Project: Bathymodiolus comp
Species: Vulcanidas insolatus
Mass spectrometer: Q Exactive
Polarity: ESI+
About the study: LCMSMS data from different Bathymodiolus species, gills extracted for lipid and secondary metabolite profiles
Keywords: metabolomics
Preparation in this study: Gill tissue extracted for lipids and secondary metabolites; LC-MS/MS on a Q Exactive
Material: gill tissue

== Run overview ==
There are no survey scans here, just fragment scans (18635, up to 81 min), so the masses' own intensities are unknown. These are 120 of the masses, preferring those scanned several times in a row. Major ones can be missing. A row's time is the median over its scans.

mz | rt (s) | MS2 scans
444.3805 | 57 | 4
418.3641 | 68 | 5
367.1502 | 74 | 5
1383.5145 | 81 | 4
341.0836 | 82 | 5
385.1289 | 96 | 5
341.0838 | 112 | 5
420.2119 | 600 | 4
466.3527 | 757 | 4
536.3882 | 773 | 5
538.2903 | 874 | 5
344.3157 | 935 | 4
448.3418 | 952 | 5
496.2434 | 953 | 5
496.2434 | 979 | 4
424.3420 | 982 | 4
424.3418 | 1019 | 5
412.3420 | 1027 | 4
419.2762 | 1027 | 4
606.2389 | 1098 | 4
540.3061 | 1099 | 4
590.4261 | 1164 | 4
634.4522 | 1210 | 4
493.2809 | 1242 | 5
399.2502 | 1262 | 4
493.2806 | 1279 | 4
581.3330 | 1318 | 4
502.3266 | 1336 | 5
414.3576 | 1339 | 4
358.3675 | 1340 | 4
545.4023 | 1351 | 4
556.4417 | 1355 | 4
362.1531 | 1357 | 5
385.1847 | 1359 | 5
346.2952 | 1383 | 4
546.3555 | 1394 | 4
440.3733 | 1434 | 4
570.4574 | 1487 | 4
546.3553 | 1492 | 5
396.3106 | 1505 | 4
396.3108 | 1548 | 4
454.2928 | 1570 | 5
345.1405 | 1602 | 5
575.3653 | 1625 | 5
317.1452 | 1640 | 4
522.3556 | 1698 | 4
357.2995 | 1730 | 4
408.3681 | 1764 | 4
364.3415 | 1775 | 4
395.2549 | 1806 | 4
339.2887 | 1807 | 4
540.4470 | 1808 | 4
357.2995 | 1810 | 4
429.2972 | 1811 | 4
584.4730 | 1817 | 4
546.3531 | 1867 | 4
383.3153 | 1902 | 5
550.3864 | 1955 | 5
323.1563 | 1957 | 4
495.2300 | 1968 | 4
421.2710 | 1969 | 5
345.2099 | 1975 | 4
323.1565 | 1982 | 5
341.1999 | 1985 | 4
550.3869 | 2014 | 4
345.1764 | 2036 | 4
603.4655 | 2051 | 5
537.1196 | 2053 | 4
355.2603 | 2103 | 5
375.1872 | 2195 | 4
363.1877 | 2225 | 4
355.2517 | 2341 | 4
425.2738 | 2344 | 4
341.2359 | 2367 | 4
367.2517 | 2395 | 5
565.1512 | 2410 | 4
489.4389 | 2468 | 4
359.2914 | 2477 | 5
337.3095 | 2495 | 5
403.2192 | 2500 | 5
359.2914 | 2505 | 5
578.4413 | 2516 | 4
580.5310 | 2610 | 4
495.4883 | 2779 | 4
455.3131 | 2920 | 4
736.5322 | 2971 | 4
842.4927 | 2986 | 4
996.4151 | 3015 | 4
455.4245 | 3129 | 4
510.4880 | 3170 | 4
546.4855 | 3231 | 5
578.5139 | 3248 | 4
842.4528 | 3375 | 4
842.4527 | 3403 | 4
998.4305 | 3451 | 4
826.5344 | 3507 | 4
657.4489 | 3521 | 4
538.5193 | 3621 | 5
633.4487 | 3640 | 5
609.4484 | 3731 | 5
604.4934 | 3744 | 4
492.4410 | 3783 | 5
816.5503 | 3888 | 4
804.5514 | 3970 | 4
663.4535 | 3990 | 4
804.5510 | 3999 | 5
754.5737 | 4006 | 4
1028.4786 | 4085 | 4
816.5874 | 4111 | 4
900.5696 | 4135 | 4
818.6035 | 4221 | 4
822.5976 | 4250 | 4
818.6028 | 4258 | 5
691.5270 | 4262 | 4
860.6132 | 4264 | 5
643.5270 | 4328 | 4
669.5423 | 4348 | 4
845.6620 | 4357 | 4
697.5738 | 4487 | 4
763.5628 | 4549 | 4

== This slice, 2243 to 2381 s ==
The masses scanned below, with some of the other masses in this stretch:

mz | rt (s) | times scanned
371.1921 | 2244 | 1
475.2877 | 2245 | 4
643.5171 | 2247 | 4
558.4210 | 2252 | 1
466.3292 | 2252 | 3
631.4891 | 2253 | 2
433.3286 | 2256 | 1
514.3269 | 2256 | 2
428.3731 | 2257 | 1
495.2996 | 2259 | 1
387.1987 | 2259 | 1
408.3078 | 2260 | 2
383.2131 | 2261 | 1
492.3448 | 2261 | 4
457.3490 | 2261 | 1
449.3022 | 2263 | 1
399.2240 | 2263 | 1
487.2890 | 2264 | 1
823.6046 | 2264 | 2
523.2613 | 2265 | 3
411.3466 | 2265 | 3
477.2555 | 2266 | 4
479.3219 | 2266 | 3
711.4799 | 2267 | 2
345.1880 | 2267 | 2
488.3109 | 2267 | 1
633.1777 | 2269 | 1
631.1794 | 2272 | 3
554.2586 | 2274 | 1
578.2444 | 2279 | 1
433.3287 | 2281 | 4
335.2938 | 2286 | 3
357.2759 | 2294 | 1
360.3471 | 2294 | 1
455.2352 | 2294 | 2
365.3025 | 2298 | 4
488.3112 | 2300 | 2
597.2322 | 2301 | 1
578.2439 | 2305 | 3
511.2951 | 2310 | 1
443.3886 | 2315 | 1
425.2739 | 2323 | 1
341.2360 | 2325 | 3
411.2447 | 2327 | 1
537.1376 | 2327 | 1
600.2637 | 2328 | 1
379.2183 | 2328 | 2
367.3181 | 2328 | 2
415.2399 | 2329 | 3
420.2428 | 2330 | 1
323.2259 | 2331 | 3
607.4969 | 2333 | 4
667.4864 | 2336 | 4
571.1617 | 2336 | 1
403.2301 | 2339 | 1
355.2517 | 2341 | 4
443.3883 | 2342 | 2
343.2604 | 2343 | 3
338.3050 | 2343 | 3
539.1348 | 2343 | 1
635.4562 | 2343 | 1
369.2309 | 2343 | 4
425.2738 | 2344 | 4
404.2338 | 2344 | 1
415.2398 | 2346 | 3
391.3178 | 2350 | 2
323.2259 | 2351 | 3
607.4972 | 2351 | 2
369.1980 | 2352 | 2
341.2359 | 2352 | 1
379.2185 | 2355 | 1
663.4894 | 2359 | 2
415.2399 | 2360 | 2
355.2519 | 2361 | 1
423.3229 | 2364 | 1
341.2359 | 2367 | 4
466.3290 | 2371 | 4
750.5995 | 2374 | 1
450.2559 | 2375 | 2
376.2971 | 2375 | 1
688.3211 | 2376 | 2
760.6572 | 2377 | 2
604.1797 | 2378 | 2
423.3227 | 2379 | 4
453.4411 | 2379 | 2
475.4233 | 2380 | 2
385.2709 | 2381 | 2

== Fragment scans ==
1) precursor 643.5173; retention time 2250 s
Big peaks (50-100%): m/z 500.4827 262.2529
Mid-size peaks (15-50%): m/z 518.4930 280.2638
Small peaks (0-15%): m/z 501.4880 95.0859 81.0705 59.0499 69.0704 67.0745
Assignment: Tentatively CCCCCCCCCC=CCCC=CC(O)C(COP(=O)(O)CCN)NC(=O)CCCCCCCCCCCCCCC or a related isomer (C36H71N2O5P, [M+H]+). Estimated probability 0.52. Class: Sphingolipids.
Structure candidates for C36H71N2O5P [M+H]+, most likely first:
- CCCCCCCCCC=CCCC=CC(O)C(COP(=O)(O)CCN)NC(=O)CCCCCCCCCCCCCCC (0.38)
- none of these (0.62)
Annotated peaks:
- 59.0499 = C3H7O+
- 69.0704 = C5H9+
- 81.0705 = C6H9+
- 95.0859 = C7H11+
- 262.2529 = C18H32N+
- 280.2638 = C18H34NO+
- 500.4827 = C34H62NO+

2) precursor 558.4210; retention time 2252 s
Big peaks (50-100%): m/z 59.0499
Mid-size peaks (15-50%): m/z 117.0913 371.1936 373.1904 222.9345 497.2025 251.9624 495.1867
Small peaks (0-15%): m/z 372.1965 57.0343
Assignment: C27H56O10, seen as [M+NH4]+; assigned to PPG (9), CC(O)COC(C)COC(C)COC(C)COC(C)COC(C)COC(C)COC(C)COC(C)CO. Estimated probability 0.91. Class: Organooxygen compounds. This scan alone may not settle the call.
Structure candidates for C27H56O10 [M+NH4]+, most likely first:
- PPG (9), CC(O)COC(C)COC(C)COC(C)COC(C)COC(C)COC(C)COC(C)COC(C)CO (0.91)
- none of these (0.09)
Annotated peaks:
- 57.0343 = C3H5O+
- 59.0499 = C3H7O+
- 117.0913 = C6H13O2+

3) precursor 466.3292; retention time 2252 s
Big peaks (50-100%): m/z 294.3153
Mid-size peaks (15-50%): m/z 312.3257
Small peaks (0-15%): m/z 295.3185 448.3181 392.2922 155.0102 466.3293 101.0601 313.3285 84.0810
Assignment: The ion is C23H49NO6P+.

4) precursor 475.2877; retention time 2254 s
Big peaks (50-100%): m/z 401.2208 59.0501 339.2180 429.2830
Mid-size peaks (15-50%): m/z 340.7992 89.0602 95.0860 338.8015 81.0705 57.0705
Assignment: Mass differences fit CH2O2 to 429.2830. Small ions: 95.0860 C7H11+, 89.0602 C4H9O2+, 81.0705 C6H9+, 57.0705 C4H9+. No confident formula. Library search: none.

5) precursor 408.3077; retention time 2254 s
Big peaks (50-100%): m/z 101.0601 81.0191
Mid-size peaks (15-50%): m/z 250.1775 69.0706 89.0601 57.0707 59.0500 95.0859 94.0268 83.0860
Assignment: Small ions: 101.0601 C5H9O2+, 95.0859 C7H11+, 89.0601 C4H9O2+, 83.0860 C6H11+, 69.0706 C5H9+. No confident formula. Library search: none.

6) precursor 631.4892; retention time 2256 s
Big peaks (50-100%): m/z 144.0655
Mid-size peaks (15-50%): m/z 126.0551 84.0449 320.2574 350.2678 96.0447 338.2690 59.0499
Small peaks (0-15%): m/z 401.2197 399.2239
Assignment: Small ions: 144.0655 C6H10NO3+, 126.0551 C6H8NO2+, 96.0447 C5H6NO+, 84.0449 C4H6NO+. Formula candidates: C34H67N2O8+ 0.48. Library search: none.

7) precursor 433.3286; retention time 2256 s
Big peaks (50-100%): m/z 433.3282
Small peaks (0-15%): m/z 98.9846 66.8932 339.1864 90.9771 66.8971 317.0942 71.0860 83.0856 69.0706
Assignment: The ion is C25H46NaO4+. Another ion of the same compound would help confirm this.

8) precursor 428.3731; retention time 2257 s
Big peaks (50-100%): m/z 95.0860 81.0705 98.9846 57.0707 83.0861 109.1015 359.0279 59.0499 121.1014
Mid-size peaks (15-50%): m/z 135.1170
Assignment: Ion C25H50NO4+, likely [M+NH4]+ of C25H46O4; structure open. Estimated probability 0.98. Class: Glycerolipids.
Annotated peaks:
- 57.0707 = C4H9+
- 59.0499 = C3H7O+
- 81.0705 = C6H9+
- 83.0861 = C6H11+
- 95.0860 = C7H11+
- 109.1015 = C8H13+
- 121.1014 = C9H13+
- 135.1170 = C10H15+

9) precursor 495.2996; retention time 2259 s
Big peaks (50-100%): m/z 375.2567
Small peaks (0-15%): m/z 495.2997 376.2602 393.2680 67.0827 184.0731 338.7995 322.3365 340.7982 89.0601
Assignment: Formula candidates: C25H43N4O4S+ 0.12. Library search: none.

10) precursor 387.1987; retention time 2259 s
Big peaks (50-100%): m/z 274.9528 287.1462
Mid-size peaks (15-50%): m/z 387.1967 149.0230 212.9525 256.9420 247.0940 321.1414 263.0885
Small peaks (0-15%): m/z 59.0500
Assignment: No confident formula. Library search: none.

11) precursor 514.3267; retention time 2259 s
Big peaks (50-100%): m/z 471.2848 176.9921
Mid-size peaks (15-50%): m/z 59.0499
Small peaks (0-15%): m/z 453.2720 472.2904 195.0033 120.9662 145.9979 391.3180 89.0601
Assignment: A weak lead: LPE O-20:2, C25H50NO6P, [M+Na]+. Estimated probability 0.70.
Annotated peaks:
- 59.0499 = C3H7O+
- 145.9979 = C2H6NNaO3P+
- 176.9921 = C3H7NaO5P+
- 195.0033 = C3H9NaO6P+
- 471.2848 = C23H45NaO6P+

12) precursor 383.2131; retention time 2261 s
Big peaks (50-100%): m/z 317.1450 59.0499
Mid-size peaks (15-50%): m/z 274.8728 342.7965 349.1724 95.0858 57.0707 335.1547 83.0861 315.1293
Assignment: Small ions: 95.0858 C7H11+, 83.0861 C6H11+. No confident formula. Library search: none.

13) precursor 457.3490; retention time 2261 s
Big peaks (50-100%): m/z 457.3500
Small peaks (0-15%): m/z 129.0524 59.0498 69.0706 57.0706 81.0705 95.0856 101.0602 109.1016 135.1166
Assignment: Ion formula probably C24H50NaO6+. Estimated probability 0.61.
Annotated peaks:
- 57.0706 = C4H9+
- 59.0498 = C3H7O+
- 69.0706 = C5H9+
- 81.0705 = C6H9+
- 95.0856 = C7H11+
- 101.0602 = C5H9O2+
- 109.1016 = C8H13+
- 129.0524 = C4H10NaO3+
- 135.1166 = C10H15+
- 457.3500 = precursor

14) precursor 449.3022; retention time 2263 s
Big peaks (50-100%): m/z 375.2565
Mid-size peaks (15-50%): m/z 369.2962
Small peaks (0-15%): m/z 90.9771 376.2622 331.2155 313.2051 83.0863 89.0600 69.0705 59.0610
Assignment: The ion is C25H46KO4+. Another ion of the same compound would help confirm this.

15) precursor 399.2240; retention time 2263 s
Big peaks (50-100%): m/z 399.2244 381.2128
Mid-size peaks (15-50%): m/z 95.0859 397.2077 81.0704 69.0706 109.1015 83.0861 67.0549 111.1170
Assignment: Ion formula probably C17H35O10+. Estimated probability 0.64.
Annotated peaks:
- 67.0549 = C5H7+
- 69.0706 = C5H9+
- 81.0704 = C6H9+
- 83.0861 = C6H11+
- 95.0859 = C7H11+
- 109.1015 = C8H13+
- 111.1170 = C8H15+
- 381.2128 = C17H33O9+
- 399.2244 = precursor

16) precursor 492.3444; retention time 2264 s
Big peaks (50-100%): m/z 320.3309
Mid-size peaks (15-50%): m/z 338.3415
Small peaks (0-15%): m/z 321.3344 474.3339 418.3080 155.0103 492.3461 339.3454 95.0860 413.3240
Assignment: The ion is C25H51NO6P+.

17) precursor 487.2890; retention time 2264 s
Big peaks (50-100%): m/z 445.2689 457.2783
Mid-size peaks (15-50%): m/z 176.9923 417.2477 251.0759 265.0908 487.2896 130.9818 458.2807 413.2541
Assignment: No confident formula. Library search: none.

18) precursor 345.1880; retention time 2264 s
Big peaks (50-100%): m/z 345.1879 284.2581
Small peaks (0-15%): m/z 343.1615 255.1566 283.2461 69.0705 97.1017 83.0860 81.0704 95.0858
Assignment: Small ions: 97.1017 C7H13+, 95.0858 C7H11+, 83.0860 C6H11+, 81.0704 C6H9+, 69.0705 C5H9+. No confident formula. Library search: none.

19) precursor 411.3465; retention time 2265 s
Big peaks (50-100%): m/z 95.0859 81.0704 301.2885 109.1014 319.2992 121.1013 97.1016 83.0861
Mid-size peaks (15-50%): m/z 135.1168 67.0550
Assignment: Ion C25H47O4+, likely [M+H]+ of C25H46O4; structure open. Estimated probability 0.96. Class: Glycerolipids.
Annotated peaks:
- 67.0550 = C5H7+
- 81.0704 = C6H9+
- 83.0861 = C6H11+
- 95.0859 = C7H11+
- 97.1016 = C7H13+
- 109.1014 = C8H13+
- 121.1013 = C9H13+
- 135.1168 = C10H15+

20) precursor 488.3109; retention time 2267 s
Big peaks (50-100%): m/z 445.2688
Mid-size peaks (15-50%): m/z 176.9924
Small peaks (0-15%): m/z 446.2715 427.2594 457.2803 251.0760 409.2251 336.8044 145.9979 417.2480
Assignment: The ion is C23H48NNaO6P+. Another ion of the same compound would help confirm this.

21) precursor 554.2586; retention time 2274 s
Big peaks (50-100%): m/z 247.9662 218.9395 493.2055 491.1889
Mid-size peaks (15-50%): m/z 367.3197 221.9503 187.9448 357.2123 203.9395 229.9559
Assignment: No confident formula. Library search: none.

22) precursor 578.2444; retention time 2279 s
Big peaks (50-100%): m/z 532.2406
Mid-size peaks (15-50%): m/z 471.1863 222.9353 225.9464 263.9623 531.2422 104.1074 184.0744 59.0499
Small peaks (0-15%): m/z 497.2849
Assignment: Mass differences fit CH2O2 to 532.2406. Small ions: 104.1074 C5H14NO+. No confident formula. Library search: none.

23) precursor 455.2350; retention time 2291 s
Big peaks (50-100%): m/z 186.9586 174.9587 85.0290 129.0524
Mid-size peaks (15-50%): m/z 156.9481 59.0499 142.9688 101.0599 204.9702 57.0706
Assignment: Small ions: 101.0599 C5H9O2+, 85.0290 C4H5O2+, 57.0706 C4H9+. No confident formula. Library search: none.

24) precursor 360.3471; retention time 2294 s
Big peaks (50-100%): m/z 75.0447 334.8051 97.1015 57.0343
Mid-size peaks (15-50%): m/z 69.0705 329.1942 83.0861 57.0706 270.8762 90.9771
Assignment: Ion formula probably C21H46NO3+. Estimated probability 0.86.
Structure candidates for C21H42O3 [M+NH4]+, most likely first:
- Propylene glycol monostearate, CCCCCCCCCCCCCCCCCC(=O)OCC(C)O (0.15)
- none of these (0.85)
Annotated peaks:
- 57.0343 = C3H5O+
- 57.0706 = C4H9+
- 69.0705 = C5H9+
- 75.0447 = C3H7O2+
- 83.0861 = C6H11+
- 97.1015 = C7H13+

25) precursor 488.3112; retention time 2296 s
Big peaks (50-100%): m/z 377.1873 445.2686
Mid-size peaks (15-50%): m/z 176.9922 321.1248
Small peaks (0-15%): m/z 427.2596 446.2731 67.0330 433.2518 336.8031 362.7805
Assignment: The ion is C23H48NNaO6P+.

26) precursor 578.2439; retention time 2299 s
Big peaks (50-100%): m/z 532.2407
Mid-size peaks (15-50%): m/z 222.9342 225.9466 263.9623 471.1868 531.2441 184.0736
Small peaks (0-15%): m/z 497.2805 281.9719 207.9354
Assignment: Mass differences fit CH2O2 to 532.2407. No confident formula. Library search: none.

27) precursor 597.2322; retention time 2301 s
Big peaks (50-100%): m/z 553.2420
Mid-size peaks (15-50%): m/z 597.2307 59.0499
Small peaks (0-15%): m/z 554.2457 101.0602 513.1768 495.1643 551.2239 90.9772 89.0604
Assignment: Small ions: 101.0602 C5H9O2+, 59.0499 C3H7O+. No confident formula. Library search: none.

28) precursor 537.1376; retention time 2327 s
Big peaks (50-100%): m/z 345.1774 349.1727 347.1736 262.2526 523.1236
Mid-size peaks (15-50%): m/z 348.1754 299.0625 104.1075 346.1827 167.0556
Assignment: Small ions: 104.1075 C5H14NO+. No confident formula. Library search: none.

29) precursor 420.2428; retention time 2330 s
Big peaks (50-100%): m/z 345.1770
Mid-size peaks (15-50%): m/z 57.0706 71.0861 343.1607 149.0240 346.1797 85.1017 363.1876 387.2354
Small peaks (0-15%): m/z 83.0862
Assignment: Small ions: 85.1017 C6H13+, 83.0862 C6H11+, 71.0861 C5H11+. No confident formula. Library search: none.

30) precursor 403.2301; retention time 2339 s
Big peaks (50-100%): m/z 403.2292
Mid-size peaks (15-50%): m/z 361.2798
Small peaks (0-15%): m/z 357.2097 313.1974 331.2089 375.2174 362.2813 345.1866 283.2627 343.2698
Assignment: No confident formula. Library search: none.

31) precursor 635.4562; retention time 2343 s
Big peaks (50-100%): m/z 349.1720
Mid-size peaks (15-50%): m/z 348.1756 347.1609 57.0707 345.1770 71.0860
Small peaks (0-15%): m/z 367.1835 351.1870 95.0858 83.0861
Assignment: Small ions: 95.0858 C7H11+, 83.0861 C6H11+, 71.0860 C5H11+. No confident formula. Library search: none.

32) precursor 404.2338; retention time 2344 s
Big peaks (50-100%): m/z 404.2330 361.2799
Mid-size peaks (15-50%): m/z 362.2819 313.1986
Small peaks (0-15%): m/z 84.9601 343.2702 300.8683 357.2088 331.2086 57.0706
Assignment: No confident formula. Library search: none.

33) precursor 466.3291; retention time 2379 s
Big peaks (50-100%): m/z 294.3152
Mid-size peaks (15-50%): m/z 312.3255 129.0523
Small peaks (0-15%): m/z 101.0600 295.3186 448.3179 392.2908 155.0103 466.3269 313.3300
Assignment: The ion is C23H49NO6P+.

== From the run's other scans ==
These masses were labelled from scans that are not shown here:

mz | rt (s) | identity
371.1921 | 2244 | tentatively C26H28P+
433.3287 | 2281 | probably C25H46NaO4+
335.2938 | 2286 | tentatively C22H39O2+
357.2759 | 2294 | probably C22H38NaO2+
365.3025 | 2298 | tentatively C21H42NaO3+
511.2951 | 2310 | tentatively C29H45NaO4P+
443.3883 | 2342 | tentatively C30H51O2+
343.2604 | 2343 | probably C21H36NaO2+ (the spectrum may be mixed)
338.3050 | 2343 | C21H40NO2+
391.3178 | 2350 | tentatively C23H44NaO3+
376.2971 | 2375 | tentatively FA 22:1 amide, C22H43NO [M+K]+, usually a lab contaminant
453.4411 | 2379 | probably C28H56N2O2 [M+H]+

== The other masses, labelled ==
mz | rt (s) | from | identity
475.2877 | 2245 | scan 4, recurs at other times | not assigned (perhaps background, or a peak's tail)
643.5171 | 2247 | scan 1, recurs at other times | tentatively CCCCCCCCCC=CCCC=CC(O)C(COP(=O)(O)CCN)NC(=O)CCCCCCCCCCCCCCC or an isomer, C36H71N2O5P [M+H]+ (perhaps background, or a peak's tail)
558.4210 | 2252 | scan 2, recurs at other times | likely PPG (9), C27H56O10 [M+NH4]+, usually a lab contaminant (perhaps background, or a peak's tail)
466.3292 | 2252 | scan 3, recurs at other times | probably C23H49NO6P+ (perhaps background, or a peak's tail)
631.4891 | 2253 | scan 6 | not assigned
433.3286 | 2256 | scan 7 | probably C25H46NaO4+
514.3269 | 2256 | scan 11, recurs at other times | tentatively LPE O-20:2, C25H50NO6P [M+Na]+ (perhaps background, or a peak's tail)
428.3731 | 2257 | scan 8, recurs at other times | probably C25H46O4 [M+NH4]+ (perhaps background, or a peak's tail)
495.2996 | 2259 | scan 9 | not assigned
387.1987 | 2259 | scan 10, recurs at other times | not assigned (perhaps background, or a peak's tail)
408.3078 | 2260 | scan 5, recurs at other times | not assigned (perhaps background, or a peak's tail)
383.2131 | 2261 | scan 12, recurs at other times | not assigned (perhaps background, or a peak's tail)
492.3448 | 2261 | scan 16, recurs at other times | probably C25H51NO6P+ (perhaps background, or a peak's tail)
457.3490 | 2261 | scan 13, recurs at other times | tentatively C24H50NaO6+ (perhaps background, or a peak's tail)
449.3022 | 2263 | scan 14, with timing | probably [M+K]+ of the molecule that gives 411.3466 (C25H46O4)
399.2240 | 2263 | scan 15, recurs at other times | tentatively C17H35O10+ (perhaps background, or a peak's tail)
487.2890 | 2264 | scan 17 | not assigned
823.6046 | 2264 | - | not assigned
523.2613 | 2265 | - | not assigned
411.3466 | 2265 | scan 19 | probably C25H46O4 [M+H]+
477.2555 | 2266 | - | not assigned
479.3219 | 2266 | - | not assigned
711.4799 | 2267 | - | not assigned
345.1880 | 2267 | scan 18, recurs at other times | not assigned (perhaps background, or a peak's tail)
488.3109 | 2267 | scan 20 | probably C23H48NNaO6P+
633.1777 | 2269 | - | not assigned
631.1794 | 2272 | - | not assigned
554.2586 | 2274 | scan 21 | not assigned
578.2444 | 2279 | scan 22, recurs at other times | not assigned (perhaps background, or a peak's tail)
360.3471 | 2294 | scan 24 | tentatively C21H46NO3+
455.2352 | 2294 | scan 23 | not assigned
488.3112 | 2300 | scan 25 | probably C23H48NNaO6P+
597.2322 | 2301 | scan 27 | not assigned
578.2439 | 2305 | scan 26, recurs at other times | not assigned (perhaps background, or a peak's tail)
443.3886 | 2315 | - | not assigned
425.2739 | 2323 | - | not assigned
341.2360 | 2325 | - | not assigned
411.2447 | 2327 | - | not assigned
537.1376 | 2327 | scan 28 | not assigned
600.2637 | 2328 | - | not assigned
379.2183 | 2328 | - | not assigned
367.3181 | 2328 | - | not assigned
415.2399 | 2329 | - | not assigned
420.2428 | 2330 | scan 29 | not assigned
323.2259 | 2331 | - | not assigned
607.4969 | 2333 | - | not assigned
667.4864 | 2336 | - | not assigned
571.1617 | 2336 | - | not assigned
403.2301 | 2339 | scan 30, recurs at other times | not assigned (perhaps background, or a peak's tail)
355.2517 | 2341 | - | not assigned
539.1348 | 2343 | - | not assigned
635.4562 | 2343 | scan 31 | not assigned
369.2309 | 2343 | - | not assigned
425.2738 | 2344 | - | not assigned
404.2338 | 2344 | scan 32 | not assigned
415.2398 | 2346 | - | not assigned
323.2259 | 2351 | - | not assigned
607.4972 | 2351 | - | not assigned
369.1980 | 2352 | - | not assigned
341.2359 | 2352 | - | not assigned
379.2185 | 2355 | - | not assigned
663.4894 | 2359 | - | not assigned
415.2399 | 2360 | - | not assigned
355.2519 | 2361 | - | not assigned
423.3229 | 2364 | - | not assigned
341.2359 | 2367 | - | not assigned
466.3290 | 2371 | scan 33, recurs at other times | probably C23H49NO6P+ (perhaps background, or a peak's tail)
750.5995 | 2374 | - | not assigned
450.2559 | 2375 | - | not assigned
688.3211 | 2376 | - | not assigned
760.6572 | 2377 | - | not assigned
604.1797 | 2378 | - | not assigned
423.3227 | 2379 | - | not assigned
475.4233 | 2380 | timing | probably [M+Na]+ of the molecule that gives 453.4411 (C28H56N2O2)
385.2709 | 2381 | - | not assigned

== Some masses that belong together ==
- At 2265 s, 2 masses probably come from one molecule, C25H46O4: 411.3466 [M+H]+ and 449.3022 [M+K]+.
- At 2379 s, 2 masses probably come from one molecule, C28H56N2O2: 453.4411 [M+H]+ and 475.4233 [M+Na]+.